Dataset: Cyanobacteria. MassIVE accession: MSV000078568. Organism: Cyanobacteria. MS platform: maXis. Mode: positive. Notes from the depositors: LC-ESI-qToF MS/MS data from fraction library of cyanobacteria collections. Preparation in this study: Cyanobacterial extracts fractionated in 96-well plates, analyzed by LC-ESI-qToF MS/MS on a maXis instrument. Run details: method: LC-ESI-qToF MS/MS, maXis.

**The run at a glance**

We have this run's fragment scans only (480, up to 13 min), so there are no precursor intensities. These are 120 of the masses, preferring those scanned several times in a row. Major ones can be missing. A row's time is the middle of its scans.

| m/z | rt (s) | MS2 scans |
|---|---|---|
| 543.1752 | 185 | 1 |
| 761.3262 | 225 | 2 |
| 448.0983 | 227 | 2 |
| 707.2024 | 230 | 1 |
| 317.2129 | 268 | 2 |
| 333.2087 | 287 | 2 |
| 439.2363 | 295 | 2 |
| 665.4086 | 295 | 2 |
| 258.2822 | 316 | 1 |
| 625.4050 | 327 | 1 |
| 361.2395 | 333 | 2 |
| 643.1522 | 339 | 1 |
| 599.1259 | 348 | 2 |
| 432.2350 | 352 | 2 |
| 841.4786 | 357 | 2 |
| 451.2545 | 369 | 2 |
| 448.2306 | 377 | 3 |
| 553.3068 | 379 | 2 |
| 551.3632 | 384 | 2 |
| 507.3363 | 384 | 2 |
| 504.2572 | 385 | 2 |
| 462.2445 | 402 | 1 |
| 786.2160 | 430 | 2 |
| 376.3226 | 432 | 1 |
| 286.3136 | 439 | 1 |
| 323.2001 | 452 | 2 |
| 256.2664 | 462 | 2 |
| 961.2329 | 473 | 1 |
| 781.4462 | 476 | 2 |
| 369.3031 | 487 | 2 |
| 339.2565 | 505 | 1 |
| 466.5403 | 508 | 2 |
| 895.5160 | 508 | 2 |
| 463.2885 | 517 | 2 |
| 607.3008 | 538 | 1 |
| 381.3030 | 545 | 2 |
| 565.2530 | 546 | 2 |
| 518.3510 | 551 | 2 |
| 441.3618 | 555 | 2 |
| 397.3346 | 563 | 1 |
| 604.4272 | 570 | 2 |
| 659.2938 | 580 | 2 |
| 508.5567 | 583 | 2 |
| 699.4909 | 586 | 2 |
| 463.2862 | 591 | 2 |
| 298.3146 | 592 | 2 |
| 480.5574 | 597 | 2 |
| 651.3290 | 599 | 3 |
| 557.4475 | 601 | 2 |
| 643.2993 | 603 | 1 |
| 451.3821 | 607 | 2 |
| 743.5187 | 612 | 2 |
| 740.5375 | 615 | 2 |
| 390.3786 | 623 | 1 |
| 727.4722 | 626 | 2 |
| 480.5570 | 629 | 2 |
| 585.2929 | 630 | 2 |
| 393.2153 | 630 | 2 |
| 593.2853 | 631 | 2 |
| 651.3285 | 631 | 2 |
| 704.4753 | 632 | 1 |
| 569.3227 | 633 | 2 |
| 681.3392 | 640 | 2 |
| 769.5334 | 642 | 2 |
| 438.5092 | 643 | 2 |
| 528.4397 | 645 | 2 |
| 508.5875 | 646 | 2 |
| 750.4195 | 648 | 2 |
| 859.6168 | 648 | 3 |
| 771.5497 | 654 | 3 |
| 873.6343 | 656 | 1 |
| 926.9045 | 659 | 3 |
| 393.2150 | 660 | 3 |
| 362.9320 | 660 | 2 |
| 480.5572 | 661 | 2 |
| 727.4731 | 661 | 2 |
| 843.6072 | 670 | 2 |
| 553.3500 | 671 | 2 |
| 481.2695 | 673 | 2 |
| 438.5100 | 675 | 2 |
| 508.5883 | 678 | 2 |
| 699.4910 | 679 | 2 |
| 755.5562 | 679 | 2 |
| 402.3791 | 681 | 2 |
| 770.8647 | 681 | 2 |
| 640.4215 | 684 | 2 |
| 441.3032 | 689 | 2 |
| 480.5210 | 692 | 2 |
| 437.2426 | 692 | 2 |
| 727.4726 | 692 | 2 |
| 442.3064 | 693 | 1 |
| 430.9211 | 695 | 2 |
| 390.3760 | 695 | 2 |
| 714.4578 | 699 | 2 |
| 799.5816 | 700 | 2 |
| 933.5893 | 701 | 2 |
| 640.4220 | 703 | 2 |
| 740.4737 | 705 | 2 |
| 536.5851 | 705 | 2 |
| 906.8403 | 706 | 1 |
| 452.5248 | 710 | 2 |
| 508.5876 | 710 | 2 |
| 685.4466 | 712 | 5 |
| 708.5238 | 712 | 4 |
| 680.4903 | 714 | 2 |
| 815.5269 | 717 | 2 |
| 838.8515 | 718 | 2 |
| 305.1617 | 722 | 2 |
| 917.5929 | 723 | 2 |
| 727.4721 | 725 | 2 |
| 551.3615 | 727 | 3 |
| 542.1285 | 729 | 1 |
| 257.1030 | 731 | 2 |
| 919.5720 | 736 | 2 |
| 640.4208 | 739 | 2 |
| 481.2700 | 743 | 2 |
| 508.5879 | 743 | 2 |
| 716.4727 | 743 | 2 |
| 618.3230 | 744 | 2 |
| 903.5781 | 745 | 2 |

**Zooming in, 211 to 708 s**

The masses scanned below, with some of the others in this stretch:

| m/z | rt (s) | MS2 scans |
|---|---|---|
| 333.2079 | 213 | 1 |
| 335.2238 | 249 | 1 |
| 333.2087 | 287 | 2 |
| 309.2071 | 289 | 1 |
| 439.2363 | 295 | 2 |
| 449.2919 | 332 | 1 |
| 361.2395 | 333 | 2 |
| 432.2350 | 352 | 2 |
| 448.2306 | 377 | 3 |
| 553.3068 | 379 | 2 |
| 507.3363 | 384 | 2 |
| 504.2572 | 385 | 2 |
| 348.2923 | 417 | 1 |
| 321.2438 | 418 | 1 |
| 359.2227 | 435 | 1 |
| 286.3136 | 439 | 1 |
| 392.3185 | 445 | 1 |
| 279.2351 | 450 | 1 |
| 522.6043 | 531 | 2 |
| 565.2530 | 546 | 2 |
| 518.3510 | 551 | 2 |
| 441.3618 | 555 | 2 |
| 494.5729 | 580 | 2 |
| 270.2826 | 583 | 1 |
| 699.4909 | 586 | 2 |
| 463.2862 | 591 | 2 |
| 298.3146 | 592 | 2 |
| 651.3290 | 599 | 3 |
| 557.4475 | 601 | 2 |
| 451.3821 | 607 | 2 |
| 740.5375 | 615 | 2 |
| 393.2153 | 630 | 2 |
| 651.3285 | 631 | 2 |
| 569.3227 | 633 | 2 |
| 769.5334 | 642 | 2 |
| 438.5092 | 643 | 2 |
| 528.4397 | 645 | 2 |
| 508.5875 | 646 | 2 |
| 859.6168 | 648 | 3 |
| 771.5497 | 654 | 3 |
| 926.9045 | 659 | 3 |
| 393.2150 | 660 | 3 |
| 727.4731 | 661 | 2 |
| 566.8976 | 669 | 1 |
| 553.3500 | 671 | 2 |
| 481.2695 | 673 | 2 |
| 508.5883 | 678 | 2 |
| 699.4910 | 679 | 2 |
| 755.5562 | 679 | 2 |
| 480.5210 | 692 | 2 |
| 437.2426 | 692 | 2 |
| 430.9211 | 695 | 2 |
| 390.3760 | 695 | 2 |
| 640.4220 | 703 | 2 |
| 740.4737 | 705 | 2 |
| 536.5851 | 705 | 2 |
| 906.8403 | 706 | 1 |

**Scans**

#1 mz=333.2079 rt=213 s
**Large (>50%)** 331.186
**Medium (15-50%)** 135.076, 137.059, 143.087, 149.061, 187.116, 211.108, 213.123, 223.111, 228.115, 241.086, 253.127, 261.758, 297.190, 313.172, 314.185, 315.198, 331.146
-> Best ion formula, uncertain: C20H29O4+.

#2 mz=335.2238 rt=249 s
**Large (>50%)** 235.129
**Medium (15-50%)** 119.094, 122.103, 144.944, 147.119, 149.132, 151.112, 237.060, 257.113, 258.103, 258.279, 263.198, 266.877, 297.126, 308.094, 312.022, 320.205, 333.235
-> Best ion formula, uncertain: C20H31O4+. This scan alone may not settle the call.

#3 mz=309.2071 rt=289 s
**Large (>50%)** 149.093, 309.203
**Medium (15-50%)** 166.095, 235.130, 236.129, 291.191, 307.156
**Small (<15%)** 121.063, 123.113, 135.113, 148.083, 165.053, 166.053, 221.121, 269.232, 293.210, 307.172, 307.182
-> Best ion formula, uncertain: C16H30NaO4+. This scan alone may not settle the call.
Assigned peaks:
121.063 = C6H10NaO+ (C10H20O3 lost)
149.093 = C8H14NaO+ (C8H16O3 lost)
235.130 = C12H20NaO3+ (C4H10O lost)
291.191 = C16H28NaO3+ (H2O lost)
309.203 = precursor

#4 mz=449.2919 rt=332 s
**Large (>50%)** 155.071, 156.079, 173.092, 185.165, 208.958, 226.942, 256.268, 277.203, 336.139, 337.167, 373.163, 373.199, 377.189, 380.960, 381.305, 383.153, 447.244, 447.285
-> Best ion formula, uncertain: C24H42NaO6+. Another ion of the same compound would help confirm this.

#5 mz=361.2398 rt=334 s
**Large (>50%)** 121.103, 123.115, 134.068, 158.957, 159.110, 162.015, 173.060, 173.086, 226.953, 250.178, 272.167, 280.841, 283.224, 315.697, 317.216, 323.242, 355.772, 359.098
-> Best ion formula, uncertain: C22H33O4+. This scan alone may not settle the call.

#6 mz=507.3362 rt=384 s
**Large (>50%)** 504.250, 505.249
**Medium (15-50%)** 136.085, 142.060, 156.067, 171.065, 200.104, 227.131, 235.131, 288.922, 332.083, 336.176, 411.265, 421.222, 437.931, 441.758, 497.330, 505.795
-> Best ion formula, uncertain: C29H47O7+. This scan alone may not settle the call.

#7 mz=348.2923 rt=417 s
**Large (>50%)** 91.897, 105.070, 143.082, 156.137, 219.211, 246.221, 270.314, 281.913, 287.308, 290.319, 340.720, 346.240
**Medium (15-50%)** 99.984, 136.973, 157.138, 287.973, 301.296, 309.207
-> Best ion formula, uncertain: C22H38NO2+. This scan alone may not settle the call.

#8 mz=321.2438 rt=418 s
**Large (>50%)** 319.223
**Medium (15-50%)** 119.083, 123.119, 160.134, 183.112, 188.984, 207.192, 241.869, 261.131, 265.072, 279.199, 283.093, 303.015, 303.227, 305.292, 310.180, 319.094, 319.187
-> Best ion formula, uncertain: C20H33O3+. This scan alone may not settle the call.

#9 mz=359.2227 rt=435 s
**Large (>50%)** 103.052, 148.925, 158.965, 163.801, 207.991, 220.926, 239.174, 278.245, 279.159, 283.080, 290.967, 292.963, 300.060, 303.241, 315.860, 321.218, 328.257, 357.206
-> Best ion formula, uncertain: C20H32NaO4+. This scan alone may not settle the call.

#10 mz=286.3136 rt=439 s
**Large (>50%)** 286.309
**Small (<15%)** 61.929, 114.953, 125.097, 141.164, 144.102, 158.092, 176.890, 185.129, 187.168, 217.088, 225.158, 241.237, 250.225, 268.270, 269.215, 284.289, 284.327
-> Best ion formula, uncertain: C18H40NO+. This scan alone may not settle the call.

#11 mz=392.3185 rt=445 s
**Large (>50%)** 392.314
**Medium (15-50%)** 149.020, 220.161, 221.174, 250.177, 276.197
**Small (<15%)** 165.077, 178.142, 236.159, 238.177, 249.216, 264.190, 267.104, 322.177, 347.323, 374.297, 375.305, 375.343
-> Best ion formula, uncertain: C24H42NO3+. This scan alone may not settle the call.

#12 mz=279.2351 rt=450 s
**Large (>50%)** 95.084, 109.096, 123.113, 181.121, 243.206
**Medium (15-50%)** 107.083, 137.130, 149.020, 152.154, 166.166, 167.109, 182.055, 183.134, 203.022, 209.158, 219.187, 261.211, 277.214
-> Best ion formula, uncertain: C18H31O2+. This scan alone may not settle the call.

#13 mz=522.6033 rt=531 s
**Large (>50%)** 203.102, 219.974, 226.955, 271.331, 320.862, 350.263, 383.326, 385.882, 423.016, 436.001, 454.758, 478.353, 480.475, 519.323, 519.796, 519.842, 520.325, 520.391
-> Best ion formula, uncertain: C36H76N+. This scan alone may not settle the call.

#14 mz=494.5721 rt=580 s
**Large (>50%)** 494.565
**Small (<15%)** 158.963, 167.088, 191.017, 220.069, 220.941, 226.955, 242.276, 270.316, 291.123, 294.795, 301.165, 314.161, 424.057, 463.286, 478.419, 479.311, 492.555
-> Best ion formula, uncertain: C34H72N+. This scan alone may not settle the call.

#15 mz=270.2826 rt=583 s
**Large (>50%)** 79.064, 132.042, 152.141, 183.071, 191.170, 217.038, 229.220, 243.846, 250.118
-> Best ion formula, uncertain: C17H36NO+. This scan alone may not settle the call.

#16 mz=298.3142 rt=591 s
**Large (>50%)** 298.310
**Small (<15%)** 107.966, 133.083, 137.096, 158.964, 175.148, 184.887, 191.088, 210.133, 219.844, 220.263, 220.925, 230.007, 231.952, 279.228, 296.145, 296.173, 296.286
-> Best ion formula, uncertain: C19H40NO+. This scan alone may not settle the call.

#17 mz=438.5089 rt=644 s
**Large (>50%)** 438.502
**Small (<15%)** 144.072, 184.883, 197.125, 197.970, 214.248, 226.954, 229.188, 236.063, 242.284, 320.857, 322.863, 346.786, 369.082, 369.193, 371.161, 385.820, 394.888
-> Best ion formula, uncertain: C30H64N+. This scan alone may not settle the call.

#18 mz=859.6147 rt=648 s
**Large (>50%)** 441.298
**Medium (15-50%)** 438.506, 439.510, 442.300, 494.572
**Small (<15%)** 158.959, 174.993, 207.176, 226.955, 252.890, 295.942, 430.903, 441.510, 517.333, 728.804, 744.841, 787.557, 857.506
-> Ion formula C52H84NaO8+; adduct and structure open. This scan alone may not settle the call.
Assigned peaks:
207.176 = C14H23O+

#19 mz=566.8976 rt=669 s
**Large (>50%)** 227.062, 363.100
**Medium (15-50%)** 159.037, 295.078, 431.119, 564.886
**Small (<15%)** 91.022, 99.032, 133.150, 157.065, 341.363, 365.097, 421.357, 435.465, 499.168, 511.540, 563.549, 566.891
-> Reads as inorganic or metal-containing ion. This scan alone may not settle the call.

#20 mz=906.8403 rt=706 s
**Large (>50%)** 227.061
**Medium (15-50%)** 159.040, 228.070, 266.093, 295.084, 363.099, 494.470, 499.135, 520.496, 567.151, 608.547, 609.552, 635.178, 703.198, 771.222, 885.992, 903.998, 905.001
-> Best ion formula, uncertain: C57H112NO6+. This scan alone may not settle the call. Some main peaks are unassigned, so the spectrum may be mixed.

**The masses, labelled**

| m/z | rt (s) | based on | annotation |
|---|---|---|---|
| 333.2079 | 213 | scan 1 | tentatively C20H29O4+ |
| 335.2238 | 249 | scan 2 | tentatively C20H31O4+ |
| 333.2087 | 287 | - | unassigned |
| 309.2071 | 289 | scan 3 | tentatively C16H30NaO4+ |
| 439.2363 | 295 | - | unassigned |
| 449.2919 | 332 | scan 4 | tentatively C24H42NaO6+, in a PEG-type series, so probably a contaminant |
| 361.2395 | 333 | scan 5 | tentatively C22H33O4+ |
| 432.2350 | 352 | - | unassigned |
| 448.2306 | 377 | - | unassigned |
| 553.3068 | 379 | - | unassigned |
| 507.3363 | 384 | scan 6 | tentatively C29H47O7+ |
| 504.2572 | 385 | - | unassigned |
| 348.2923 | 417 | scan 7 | tentatively C22H38NO2+ |
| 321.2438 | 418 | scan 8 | tentatively C20H33O3+ |
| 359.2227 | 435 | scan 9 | tentatively C20H32NaO4+ |
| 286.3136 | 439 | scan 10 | tentatively C18H40NO+ |
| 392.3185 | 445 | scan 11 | tentatively C24H42NO3+ |
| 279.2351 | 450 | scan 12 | tentatively C18H31O2+ |
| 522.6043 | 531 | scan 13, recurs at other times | tentatively C36H76N+ (perhaps background, or a peak's tail) |
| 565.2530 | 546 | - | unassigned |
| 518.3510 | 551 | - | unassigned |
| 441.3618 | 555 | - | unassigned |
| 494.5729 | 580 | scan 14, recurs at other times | tentatively C34H72N+ (perhaps background, or a peak's tail) |
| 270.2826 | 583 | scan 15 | tentatively C17H36NO+ |
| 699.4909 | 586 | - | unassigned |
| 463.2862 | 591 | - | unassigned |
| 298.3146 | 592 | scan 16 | tentatively C19H40NO+ |
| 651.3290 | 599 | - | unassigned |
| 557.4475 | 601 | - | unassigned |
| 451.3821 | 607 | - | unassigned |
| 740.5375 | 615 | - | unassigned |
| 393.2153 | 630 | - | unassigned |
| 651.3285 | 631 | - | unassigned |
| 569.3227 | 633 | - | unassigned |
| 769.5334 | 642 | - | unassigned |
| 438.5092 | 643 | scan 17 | tentatively C30H64N+ |
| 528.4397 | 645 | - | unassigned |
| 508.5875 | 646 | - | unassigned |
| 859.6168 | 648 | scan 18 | probably C52H84NaO8+ |
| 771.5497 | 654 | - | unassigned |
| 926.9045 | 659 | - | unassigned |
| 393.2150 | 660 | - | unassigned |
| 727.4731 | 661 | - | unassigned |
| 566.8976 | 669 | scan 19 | probably an inorganic or metal-containing ion |
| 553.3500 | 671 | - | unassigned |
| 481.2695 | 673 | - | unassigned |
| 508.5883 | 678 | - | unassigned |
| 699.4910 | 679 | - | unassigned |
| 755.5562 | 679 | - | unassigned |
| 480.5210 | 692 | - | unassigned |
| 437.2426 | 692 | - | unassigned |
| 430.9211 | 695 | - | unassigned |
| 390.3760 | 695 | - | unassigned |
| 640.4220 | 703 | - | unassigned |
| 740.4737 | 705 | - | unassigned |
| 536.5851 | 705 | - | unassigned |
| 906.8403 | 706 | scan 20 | tentatively C57H112NO6+ (the spectrum may be mixed) |